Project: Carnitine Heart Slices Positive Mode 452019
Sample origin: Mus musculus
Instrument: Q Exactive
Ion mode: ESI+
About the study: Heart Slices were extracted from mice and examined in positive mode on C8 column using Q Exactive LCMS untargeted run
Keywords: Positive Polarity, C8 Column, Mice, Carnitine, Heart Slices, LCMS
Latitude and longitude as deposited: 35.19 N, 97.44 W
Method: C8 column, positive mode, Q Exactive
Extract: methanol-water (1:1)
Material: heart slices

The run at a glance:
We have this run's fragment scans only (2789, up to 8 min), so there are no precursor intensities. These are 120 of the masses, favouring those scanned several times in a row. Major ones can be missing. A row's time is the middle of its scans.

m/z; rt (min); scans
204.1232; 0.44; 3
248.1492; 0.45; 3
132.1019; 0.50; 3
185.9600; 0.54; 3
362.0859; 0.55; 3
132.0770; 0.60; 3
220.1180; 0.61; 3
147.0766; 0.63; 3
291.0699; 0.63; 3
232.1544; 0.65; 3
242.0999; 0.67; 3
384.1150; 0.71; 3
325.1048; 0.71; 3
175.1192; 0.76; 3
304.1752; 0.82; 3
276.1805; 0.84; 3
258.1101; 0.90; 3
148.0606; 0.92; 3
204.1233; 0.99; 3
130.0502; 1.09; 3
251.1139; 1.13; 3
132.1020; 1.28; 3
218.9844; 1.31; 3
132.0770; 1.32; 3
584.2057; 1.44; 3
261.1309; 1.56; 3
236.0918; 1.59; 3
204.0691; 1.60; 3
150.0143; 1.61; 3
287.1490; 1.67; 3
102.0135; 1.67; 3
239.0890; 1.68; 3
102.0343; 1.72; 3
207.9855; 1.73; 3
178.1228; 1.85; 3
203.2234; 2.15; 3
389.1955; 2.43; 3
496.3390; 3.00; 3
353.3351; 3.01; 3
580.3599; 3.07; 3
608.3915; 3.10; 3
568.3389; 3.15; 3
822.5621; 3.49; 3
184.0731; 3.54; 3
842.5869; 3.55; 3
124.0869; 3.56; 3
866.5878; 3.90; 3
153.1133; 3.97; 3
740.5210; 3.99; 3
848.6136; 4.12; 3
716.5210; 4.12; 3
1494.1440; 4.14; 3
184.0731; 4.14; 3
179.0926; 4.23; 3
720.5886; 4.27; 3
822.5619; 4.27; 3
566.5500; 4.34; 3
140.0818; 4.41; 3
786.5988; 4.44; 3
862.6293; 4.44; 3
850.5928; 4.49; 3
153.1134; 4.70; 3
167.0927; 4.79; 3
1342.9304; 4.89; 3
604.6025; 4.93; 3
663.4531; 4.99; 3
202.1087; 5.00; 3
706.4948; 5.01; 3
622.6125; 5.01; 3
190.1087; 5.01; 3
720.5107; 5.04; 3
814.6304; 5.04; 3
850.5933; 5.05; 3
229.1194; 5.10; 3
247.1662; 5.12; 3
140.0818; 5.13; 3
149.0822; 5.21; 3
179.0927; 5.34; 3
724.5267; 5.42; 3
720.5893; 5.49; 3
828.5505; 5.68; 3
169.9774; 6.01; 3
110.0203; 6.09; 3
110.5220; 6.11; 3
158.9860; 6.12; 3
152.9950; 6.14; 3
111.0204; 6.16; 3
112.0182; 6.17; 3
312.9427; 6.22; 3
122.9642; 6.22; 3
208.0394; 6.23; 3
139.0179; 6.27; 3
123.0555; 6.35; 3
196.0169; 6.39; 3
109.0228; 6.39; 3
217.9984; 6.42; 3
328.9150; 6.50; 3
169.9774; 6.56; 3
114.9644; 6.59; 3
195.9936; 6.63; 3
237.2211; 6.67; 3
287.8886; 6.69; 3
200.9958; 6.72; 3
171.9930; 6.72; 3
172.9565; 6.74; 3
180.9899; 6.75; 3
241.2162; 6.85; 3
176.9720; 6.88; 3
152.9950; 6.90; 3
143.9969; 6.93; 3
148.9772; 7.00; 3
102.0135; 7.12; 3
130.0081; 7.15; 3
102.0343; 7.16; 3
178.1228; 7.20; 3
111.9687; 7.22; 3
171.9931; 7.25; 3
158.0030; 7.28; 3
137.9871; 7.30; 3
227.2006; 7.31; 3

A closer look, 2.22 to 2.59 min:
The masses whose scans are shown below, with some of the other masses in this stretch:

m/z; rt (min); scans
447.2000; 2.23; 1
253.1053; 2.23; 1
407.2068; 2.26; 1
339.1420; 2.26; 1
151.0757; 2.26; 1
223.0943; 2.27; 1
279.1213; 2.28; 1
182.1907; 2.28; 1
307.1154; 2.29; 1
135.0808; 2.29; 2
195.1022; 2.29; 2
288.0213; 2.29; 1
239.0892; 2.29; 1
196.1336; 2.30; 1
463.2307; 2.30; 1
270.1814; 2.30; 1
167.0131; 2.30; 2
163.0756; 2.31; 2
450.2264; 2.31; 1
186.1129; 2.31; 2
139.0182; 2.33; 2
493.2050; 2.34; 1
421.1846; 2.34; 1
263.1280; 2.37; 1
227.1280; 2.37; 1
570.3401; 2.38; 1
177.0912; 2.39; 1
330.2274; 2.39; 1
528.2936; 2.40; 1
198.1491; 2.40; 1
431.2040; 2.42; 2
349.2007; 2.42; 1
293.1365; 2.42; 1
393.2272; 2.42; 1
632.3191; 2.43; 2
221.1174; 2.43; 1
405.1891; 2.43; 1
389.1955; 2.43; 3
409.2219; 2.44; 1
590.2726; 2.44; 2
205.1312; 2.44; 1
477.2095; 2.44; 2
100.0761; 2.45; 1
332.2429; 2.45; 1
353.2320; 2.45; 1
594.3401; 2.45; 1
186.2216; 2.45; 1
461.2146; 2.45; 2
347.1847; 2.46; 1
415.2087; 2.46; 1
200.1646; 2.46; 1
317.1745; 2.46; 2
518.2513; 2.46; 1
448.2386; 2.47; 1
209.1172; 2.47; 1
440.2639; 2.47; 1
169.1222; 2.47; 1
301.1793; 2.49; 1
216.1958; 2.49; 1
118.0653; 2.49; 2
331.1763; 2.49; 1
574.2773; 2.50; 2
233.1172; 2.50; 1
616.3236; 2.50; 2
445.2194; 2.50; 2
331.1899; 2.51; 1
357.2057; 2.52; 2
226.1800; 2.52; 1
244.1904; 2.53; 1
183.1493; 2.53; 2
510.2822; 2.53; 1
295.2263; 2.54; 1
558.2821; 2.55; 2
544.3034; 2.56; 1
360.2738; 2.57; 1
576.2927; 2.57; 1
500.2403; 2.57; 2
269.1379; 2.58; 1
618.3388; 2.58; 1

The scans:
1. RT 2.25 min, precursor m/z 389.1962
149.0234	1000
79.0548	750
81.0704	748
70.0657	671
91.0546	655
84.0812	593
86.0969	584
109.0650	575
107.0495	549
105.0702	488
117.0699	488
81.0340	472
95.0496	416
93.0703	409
By mass alone: 117.0699 C9H9+, 109.0650 C7H9O+, 107.0495 C7H7O+, 105.0702 C8H9+, 95.0496 C6H7O+, 93.0703 C7H9+, 91.0546 C7H7+, 86.0969 C5H12N+, 84.0812 C5H10N+, 81.0704 C6H9+, 81.0340 C5H5O+, 79.0548 C6H7+, 70.0657 C4H8N+. Possible markers: 91.0546 (benzyl or tropylium), 84.0812 (lysine or pipecolate immonium), 70.0657 (proline immonium).

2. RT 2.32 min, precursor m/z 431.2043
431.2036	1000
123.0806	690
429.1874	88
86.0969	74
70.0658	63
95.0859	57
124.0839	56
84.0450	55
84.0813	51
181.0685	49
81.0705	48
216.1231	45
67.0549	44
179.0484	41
By mass alone: 95.0859 C7H11+, 86.0969 C5H12N+, 84.0813 C5H10N+, 84.0450 C4H6NO+, 81.0705 C6H9+, 70.0658 C4H8N+, 67.0549 C5H7+.

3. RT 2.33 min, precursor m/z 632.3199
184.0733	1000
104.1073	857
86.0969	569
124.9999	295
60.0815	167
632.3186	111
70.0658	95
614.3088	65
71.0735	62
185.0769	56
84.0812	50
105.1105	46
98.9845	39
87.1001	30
By mass alone: 104.1073 C5H14NO+, 86.0969 C5H12N+, 70.0658 C4H8N+, 60.0815 C3H10N+. Possible markers: 104.1073 (choline).

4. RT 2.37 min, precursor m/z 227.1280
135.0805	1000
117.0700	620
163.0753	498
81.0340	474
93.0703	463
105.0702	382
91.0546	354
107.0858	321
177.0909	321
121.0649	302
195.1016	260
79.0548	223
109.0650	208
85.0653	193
Likely formula C12H18O4 ([M+H]+, ion C12H19O4+). Estimated probability 0.86.
Assigned peaks: 195.1016 C11H15O3+; 177.0909 C11H13O2+; 163.0753 C10H11O2+; 135.0805 C9H11O+; 121.0649 C8H9O+; 117.0700 C9H9+; 109.0650 C7H9O+; 107.0858 C8H11+; 105.0702 C8H9+; 93.0703 C7H9+; 91.0546 C7H7+; 85.0653 C5H9O+; 81.0340 C5H5O+; 79.0548 C6H7+
Structure candidates for C12H18O4 [M+H]+, most likely first: dimethyl (2E,8E)-deca-2,8-dienedioate, COC(=O)C=CCCCCC=CC(=O)OC 0.12; C=C(C=O)C1CCC2C(OC)OC(OC)C12 0.04; COC(=O)C1=COC(OC)C2C(C)CCC12 0.03; none of these 0.81

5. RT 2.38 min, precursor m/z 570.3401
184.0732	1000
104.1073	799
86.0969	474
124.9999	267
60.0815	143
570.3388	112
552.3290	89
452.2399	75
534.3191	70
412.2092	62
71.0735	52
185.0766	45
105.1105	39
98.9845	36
Tentatively the lipid LPC 18:1;O3 (C26H52NO10P, [M+H]+). Estimated probability 0.94.
Assigned peaks: 570.3388 C26H53NO10P+ precursor; 552.3290 C26H51NO9P+; 534.3191 C26H49NO8P+; 412.2092 C17H35NO8P+; 184.0732 C5H15NO4P+; 124.9999 C2H6O4P+; 104.1073 C5H14NO+; 86.0969 C5H12N+; 60.0815 C3H10N+

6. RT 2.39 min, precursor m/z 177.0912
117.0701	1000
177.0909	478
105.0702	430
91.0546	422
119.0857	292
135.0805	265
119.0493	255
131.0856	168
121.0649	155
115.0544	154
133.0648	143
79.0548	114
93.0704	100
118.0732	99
The ion is C11H13O2+. Estimated probability 0.94.
Assigned peaks: 177.0909 C11H13O2+ precursor; 135.0805 C9H11O+; 133.0648 C9H9O+; 131.0856 C10H11+; 121.0649 C8H9O+; 119.0857 C9H11+; 119.0493 C8H7O+; 117.0701 C9H9+; 115.0544 C9H7+; 105.0702 C8H9+; 93.0704 C7H9+; 91.0546 C7H7+; 79.0548 C6H7+

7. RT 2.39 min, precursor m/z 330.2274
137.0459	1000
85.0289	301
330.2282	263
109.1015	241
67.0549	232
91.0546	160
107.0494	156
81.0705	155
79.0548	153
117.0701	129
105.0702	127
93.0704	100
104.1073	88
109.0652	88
By mass alone: 117.0701 C9H9+, 109.1015 C8H13+, 109.0652 C7H9O+, 107.0494 C7H7O+, 105.0702 C8H9+, 104.1073 C5H14NO+, 93.0704 C7H9+, 91.0546 C7H7+, 85.0289 C4H5O2+, 81.0705 C6H9+, 79.0548 C6H7+, 67.0549 C5H7+. Possible markers: 91.0546 (benzyl or tropylium).

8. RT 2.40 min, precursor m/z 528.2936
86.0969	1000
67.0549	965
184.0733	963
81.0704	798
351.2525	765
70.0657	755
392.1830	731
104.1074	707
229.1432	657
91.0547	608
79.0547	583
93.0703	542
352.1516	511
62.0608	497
By mass alone: 104.1074 C5H14NO+, 93.0703 C7H9+, 91.0547 C7H7+, 86.0969 C5H12N+, 81.0704 C6H9+, 79.0547 C6H7+, 70.0657 C4H8N+, 67.0549 C5H7+, 62.0608 C2H8NO+. Possible markers: 104.1074 (choline), 91.0547 (benzyl or tropylium), 70.0657 (proline immonium). Candidate ion formulas, none certain: C23H47NO10P+, score 0.22.

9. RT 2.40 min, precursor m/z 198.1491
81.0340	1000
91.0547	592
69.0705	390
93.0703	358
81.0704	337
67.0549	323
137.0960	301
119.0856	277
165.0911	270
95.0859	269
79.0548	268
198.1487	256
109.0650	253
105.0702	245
Ion formula probably C11H20NO2+. Estimated probability 0.88.
Assigned peaks: 198.1487 C11H20NO2+ precursor; 137.0960 C9H13O+; 119.0856 C9H11+; 109.0650 C7H9O+; 105.0702 C8H9+; 95.0859 C7H11+; 93.0703 C7H9+; 91.0547 C7H7+; 81.0704 C6H9+; 81.0340 C5H5O+; 79.0548 C6H7+; 69.0705 C5H9+; 67.0549 C5H7+

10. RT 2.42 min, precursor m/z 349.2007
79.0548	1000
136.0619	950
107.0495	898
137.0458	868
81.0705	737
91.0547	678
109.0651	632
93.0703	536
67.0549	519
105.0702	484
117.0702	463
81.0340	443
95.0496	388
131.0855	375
The ion is C20H29O5+. Estimated probability 0.96.
Assigned peaks: 137.0458 C4H9O5+; 131.0855 C10H11+; 117.0702 C9H9+; 109.0651 C7H9O+; 107.0495 C7H7O+; 105.0702 C8H9+; 95.0496 C6H7O+; 93.0703 C7H9+; 91.0547 C7H7+; 81.0705 C6H9+; 81.0340 C5H5O+; 79.0548 C6H7+; 67.0549 C5H7+

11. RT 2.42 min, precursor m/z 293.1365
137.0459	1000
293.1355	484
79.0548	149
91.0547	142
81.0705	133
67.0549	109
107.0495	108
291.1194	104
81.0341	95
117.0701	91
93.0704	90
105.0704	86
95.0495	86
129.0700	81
Ion formula probably C14H22NaO5+. Another ion of the same compound would help confirm this. Estimated probability 0.84.
Assigned peaks: 293.1355 C14H22NaO5+ precursor; 137.0459 C4H9O5+; 129.0700 C10H9+; 117.0701 C9H9+; 107.0495 C7H7O+; 105.0704 C8H9+; 95.0495 C6H7O+; 93.0704 C7H9+; 91.0547 C7H7+; 81.0705 C6H9+; 81.0341 C5H5O+; 79.0548 C6H7+; 67.0549 C5H7+

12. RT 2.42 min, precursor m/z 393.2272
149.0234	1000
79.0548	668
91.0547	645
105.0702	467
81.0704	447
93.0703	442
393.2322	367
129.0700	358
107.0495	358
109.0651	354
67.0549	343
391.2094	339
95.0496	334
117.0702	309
Level 4: C22H33O6+.
Assigned peaks: 393.2322 C22H33O6+ precursor; 149.0234 C8H5O3+; 129.0700 C10H9+; 117.0702 C9H9+; 109.0651 C7H9O+; 107.0495 C7H7O+; 105.0702 C8H9+; 95.0496 C6H7O+; 93.0703 C7H9+; 91.0547 C7H7+; 81.0704 C6H9+; 79.0548 C6H7+; 67.0549 C5H7+

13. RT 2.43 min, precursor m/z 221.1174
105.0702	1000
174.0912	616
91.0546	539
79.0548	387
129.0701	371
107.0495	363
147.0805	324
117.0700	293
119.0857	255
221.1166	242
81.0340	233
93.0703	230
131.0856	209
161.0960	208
Precursor loses C2H4O2 to 161.0960. By mass alone: 131.0856 C10H11+, 129.0701 C10H9+, 119.0857 C9H11+, 117.0700 C9H9+, 107.0495 C7H7O+, 105.0702 C8H9+, 93.0703 C7H9+, 91.0546 C7H7+, 81.0340 C5H5O+, 79.0548 C6H7+. Possible markers: 91.0546 (benzyl or tropylium).

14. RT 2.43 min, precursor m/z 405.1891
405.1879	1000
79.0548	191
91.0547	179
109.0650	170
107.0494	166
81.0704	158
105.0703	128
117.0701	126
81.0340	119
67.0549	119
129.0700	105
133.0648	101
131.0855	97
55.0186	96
Formula only (level 4): C20H30O7, [M+Na]+.
Assigned peaks: 405.1879 C20H30NaO7+ precursor; 133.0648 C9H9O+; 131.0855 C10H11+; 129.0700 C10H9+; 117.0701 C9H9+; 109.0650 C7H9O+; 107.0494 C7H7O+; 105.0703 C8H9+; 91.0547 C7H7+; 81.0704 C6H9+; 81.0340 C5H5O+; 79.0548 C6H7+; 67.0549 C5H7+; 55.0186 C3H3O+

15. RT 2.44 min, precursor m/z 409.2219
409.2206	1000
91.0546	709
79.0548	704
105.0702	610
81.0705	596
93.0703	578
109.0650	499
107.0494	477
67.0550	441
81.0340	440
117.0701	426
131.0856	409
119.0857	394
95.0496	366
By mass alone: 131.0856 C10H11+, 119.0857 C9H11+, 117.0701 C9H9+, 107.0494 C7H7O+, 105.0702 C8H9+, 95.0496 C6H7O+, 93.0703 C7H9+, 91.0546 C7H7+, 81.0705 C6H9+, 81.0340 C5H5O+, 79.0548 C6H7+, 67.0550 C5H7+. Possible markers: 91.0546 (benzyl or tropylium).

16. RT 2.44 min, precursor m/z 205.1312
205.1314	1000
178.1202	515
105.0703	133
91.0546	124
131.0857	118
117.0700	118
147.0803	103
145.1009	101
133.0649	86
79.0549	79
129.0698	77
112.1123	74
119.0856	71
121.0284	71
The ion is C10H18N2NaO+. This scan alone may not settle the call. Estimated probability 0.91.
Assigned peaks: 205.1314 C10H18N2NaO+ precursor; 178.1202 C9H17NNaO+; 131.0857 C10H11+; 119.0856 C9H11+; 117.0700 C9H9+; 112.1123 C7H14N+; 105.0703 C8H9+; 91.0546 C7H7+; 79.0549 C6H7+

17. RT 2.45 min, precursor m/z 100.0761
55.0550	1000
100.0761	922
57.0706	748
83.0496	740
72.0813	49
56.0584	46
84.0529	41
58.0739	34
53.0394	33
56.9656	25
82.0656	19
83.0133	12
The ion is C5H10NO+. Estimated probability 1.00.
Assigned peaks: 100.0761 C5H10NO+ precursor; 83.0496 C5H7O+; 72.0813 C4H10N+; 57.0706 C4H9+; 55.0550 C4H7+

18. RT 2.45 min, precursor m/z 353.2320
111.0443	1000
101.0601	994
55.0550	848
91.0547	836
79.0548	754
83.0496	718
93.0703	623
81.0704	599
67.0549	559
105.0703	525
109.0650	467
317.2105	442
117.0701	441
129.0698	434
[M+H]+ of C20H32O5; a weak lead is PGI2, CCCCCC(O)C=CC1C(O)CC2OC(=CCCCC(=O)O)CC21 or something close to it. Estimated probability 0.52.
Assigned peaks: 129.0698 C10H9+; 117.0701 C9H9+; 111.0443 C6H7O2+; 109.0650 C7H9O+; 105.0703 C8H9+; 101.0601 C5H9O2+; 93.0703 C7H9+; 91.0547 C7H7+; 83.0496 C5H7O+; 81.0704 C6H9+; 79.0548 C6H7+; 67.0549 C5H7+; 55.0550 C4H7+

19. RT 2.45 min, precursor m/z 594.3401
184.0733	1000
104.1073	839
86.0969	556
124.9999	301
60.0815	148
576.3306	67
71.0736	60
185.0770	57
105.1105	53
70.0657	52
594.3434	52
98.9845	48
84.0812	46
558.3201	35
Candidate ion formulas, none certain: C28H53NO10P+, score 0.82; C33H49NNaO7+, score 0.14. Top candidate: [M+H]+ of C28H52NO10P. If C28H53NO10P+: assigned ions: 576.3306 C28H51NO9P+, 184.0733 C5H15NO4P+, 124.9999 C2H6O4P+, 104.1073 C5H14NO+, 98.9845 H4O4P+, 86.0969 C5H12N+, 84.0812 C5H10N+, 70.0657 C4H8N+, 60.0815 C3H10N+.

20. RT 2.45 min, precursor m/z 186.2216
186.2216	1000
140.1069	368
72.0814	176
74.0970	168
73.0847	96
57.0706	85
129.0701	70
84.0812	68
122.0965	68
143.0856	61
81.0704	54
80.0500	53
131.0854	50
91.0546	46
Ion formula probably C12H28N+.

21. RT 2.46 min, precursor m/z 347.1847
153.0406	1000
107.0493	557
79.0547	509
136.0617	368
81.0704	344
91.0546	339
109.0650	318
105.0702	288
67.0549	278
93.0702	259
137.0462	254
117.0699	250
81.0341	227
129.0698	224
Appears at about the same time as scan 14, and together they fit one molecule, C20H30O7, as [M+Na]+ there and [M+H-2H2O]+ here. That would make the ion C20H27O5+.
Assigned peaks: 129.0698 C10H9+; 117.0699 C9H9+; 109.0650 C7H9O+; 107.0493 C7H7O+; 105.0702 C8H9+; 93.0702 C7H9+; 91.0546 C7H7+; 81.0704 C6H9+; 81.0341 C5H5O+; 79.0547 C6H7+; 67.0549 C5H7+
Structure candidates for C20H26O5 [M+H]+, most likely first: 5,6-dihydroxy-14-phenoxytetradeca-7,9,11-trienoic acid, O=C(O)CCCC(O)C(O)C=CC=CC=CCCOc1ccccc1 0.06; none of these 0.94

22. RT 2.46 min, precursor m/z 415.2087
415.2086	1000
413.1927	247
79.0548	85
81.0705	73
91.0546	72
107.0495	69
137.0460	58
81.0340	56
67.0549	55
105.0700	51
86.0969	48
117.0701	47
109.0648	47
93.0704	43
By mass alone: 117.0701 C9H9+, 107.0495 C7H7O+, 105.0700 C8H9+, 93.0704 C7H9+, 91.0546 C7H7+, 86.0969 C5H12N+, 81.0705 C6H9+, 81.0340 C5H5O+, 79.0548 C6H7+, 67.0549 C5H7+. Possible markers: 91.0546 (benzyl or tropylium).

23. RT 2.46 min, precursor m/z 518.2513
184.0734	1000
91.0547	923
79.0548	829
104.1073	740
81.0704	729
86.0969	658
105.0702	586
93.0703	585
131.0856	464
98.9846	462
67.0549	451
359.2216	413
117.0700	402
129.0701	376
Candidate ion formulas, none certain: C24H41NO9P+, score 0.73. Top candidate: [M+H]+ of C24H40NO9P. If C24H41NO9P+: assigned product ions: 184.0734 C5H15NO4P+, 131.0856 C10H11+, 129.0701 C10H9+, 117.0700 C9H9+, 105.0702 C8H9+, 104.1073 C5H14NO+, 98.9846 H4O4P+, 93.0703 C7H9+, 91.0547 C7H7+, 86.0969 C5H12N+, 81.0704 C6H9+, 79.0548 C6H7+, 67.0549 C5H7+.

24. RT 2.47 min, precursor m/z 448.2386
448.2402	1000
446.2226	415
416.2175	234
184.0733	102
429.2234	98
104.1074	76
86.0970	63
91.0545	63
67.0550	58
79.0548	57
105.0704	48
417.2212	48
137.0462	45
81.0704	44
By mass alone: 137.0462 C5H5N4O+, 105.0704 C8H9+, 104.1074 C5H14NO+, 91.0545 C7H7+, 86.0970 C5H12N+, 81.0704 C6H9+, 79.0548 C6H7+, 67.0550 C5H7+. Possible markers: 104.1074 (choline), 91.0545 (benzyl or tropylium).

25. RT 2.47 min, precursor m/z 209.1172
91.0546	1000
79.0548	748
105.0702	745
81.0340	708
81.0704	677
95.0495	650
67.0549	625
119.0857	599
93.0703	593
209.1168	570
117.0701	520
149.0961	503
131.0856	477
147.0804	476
The ion is C12H17O3+. Possibly formed in the source. Estimated probability 0.99.
Assigned peaks: 209.1168 C12H17O3+ precursor; 149.0961 C10H13O+; 147.0804 C10H11O+; 131.0856 C10H11+; 119.0857 C9H11+; 117.0701 C9H9+; 105.0702 C8H9+; 95.0495 C6H7O+; 93.0703 C7H9+; 91.0546 C7H7+; 81.0704 C6H9+; 81.0340 C5H5O+; 79.0548 C6H7+; 67.0549 C5H7+

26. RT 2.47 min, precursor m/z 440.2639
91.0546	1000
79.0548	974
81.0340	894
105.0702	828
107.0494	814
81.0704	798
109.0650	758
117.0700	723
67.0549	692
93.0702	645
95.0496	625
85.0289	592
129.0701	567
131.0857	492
Ion formula probably C23H38NO7+. Estimated probability 0.88.
Assigned peaks: 131.0857 C10H11+; 129.0701 C10H9+; 117.0700 C9H9+; 109.0650 C7H9O+; 107.0494 C7H7O+; 105.0702 C8H9+; 95.0496 C6H7O+; 93.0702 C7H9+; 91.0546 C7H7+; 85.0289 C4H5O2+; 81.0704 C6H9+; 81.0340 C5H5O+; 79.0548 C6H7+; 67.0549 C5H7+

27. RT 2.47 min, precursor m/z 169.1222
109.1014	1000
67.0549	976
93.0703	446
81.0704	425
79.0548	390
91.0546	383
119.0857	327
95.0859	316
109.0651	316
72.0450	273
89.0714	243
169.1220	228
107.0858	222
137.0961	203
The ion is C10H17O2+. Estimated probability 1.00.
Assigned peaks: 169.1220 C10H17O2+ precursor; 137.0961 C9H13O+; 119.0857 C9H11+; 109.1014 C8H13+; 109.0651 C7H9O+; 107.0858 C8H11+; 95.0859 C7H11+; 93.0703 C7H9+; 91.0546 C7H7+; 81.0704 C6H9+; 79.0548 C6H7+; 67.0549 C5H7+

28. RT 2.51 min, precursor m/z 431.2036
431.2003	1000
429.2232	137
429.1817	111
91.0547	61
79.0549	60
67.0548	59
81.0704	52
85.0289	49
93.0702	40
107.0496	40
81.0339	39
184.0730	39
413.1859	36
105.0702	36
By mass alone: 107.0496 C7H7O+, 105.0702 C8H9+, 93.0702 C7H9+, 91.0547 C7H7+, 85.0289 C4H5O2+, 81.0704 C6H9+, 81.0339 C5H5O+, 79.0549 C6H7+, 67.0548 C5H7+. Possible markers: 91.0547 (benzyl or tropylium).

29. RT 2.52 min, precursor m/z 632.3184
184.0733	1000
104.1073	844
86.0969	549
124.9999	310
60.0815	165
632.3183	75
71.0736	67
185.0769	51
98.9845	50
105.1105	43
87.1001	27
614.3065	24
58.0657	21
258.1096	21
By mass alone: 104.1073 C5H14NO+, 86.0969 C5H12N+, 60.0815 C3H10N+. Possible markers: 104.1073 (choline). Candidate ion formulas, none certain: C35H47NNaO8+, score 0.25.

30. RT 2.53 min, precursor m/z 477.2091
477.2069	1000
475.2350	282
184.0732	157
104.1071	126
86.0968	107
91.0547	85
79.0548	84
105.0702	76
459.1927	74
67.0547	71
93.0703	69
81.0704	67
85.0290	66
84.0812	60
By mass alone: 105.0702 C8H9+, 104.1071 C5H14NO+, 93.0703 C7H9+, 91.0547 C7H7+, 86.0968 C5H12N+, 85.0290 C4H5O2+, 84.0812 C5H10N+, 81.0704 C6H9+, 79.0548 C6H7+, 67.0547 C5H7+. Possible markers: 104.1071 (choline), 91.0547 (benzyl or tropylium), 84.0812 (lysine or pipecolate immonium).

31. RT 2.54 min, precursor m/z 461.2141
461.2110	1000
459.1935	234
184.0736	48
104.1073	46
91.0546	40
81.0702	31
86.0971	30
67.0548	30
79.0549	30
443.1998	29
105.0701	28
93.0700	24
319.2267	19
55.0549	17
By mass alone: 105.0701 C8H9+, 104.1073 C5H14NO+, 93.0700 C7H9+, 91.0546 C7H7+, 86.0971 C5H12N+, 81.0702 C6H9+, 79.0549 C6H7+, 67.0548 C5H7+, 55.0549 C4H7+. Possible markers: 104.1073 (choline), 91.0546 (benzyl or tropylium).

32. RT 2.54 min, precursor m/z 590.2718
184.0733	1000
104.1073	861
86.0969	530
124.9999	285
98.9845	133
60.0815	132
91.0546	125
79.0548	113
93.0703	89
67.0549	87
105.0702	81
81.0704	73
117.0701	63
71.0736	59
By mass alone: 117.0701 C9H9+, 105.0702 C8H9+, 104.1073 C5H14NO+, 93.0703 C7H9+, 91.0546 C7H7+, 86.0969 C5H12N+, 81.0704 C6H9+, 79.0548 C6H7+, 67.0549 C5H7+, 60.0815 C3H10N+. Possible markers: 104.1073 (choline). Candidate ion formulas, none certain: C27H45NO11P+, score 0.30.

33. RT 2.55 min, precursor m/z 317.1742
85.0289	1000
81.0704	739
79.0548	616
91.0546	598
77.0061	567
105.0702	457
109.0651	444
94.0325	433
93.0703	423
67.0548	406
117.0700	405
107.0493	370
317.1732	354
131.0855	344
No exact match. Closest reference: 5-[2-(furan-3-yl)ethyl]-8-hydroxy-5,6,8a-trimethyl-3,4,4a,6,7,8-hexahydronaphthalene-1-carboxylic acid, CC1CC(O)C2(C)C(C(=O)O)=CCCC2C1(C)CCc1ccoc1 ([M+H-H2O]+ 315.1955), shifted by +1.9793 (+O -CH2). Ion formula C19H25O4+. The link is tentative.
Assigned peaks: 317.1732 C19H25O4+ precursor; 131.0855 C10H11+; 117.0700 C9H9+; 109.0651 C7H9O+; 107.0493 C7H7O+; 105.0702 C8H9+; 93.0703 C7H9+; 91.0546 C7H7+; 85.0289 C4H5O2+; 81.0704 C6H9+; 79.0548 C6H7+; 67.0548 C5H7+

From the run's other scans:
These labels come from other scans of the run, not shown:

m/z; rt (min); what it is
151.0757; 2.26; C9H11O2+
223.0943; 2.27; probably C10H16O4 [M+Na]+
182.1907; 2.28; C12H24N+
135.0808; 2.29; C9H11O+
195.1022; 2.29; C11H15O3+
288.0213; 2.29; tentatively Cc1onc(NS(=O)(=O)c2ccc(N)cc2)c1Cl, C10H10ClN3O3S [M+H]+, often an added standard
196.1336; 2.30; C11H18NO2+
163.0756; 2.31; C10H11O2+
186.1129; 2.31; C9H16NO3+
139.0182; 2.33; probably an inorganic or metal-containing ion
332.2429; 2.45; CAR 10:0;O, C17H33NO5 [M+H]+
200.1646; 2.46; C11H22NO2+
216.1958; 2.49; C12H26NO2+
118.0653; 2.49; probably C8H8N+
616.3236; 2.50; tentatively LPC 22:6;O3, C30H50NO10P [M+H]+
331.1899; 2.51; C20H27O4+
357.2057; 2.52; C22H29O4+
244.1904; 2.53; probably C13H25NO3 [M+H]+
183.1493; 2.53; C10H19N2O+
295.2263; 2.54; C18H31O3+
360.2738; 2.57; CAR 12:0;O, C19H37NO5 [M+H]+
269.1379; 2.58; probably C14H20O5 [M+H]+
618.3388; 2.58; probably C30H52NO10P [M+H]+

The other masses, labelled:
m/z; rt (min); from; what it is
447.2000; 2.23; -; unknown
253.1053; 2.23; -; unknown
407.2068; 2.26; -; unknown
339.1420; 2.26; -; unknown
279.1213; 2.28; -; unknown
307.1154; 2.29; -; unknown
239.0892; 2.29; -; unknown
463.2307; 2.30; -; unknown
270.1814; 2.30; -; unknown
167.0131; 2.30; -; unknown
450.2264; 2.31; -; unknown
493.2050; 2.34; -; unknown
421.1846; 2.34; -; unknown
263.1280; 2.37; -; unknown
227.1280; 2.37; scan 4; probably C12H18O4 [M+H]+
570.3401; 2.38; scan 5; tentatively LPC 18:1;O3, C26H52NO10P [M+H]+
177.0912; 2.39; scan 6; C11H13O2+
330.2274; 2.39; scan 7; unknown
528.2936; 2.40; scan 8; unknown
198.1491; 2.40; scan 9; tentatively C11H20NO2+
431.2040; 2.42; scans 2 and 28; unknown
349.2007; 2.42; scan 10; C20H29O5+
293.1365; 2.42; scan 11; tentatively C14H22NaO5+
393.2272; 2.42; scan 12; C22H33O6+
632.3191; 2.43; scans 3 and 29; unknown
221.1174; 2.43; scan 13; unknown
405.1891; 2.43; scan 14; probably C20H30O7 [M+Na]+
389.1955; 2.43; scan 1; unknown
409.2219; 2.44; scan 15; unknown
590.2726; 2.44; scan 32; unknown
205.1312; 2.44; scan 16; probably C10H18N2NaO+
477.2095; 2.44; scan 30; unknown
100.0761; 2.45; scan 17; C5H10NO+
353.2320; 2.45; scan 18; tentatively PGI2 or an isomer, C20H32O5 [M+H]+
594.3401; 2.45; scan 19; unknown
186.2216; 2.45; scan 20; tentatively C12H28N+
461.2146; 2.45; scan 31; unknown
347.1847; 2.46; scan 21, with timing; probably [M+H-2H2O]+ of the molecule that gives 405.1891 (C20H30O7)
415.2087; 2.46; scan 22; unknown
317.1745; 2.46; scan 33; C19H25O4+
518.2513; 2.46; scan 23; unknown
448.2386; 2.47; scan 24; unknown
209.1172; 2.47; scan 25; C12H17O3+
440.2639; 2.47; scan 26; tentatively C23H38NO7+
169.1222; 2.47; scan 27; C10H17O2+
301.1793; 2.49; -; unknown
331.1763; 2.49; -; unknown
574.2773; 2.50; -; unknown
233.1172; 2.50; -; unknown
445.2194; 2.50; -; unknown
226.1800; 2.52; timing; probably [M+H-H2O]+ of the molecule that gives 244.1904 (C13H25NO3)
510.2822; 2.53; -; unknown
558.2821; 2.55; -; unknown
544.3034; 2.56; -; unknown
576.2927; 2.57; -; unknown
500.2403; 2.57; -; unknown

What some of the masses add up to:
- At 2.43 min, 2 masses probably come from one molecule, C20H30O7: 405.1891 [M+Na]+ and 347.1847 [M+H-2H2O]+.
- At 2.53 min, 2 masses probably come from one molecule, C13H25NO3: 244.1904 [M+H]+ and 226.1800 [M+H-H2O]+.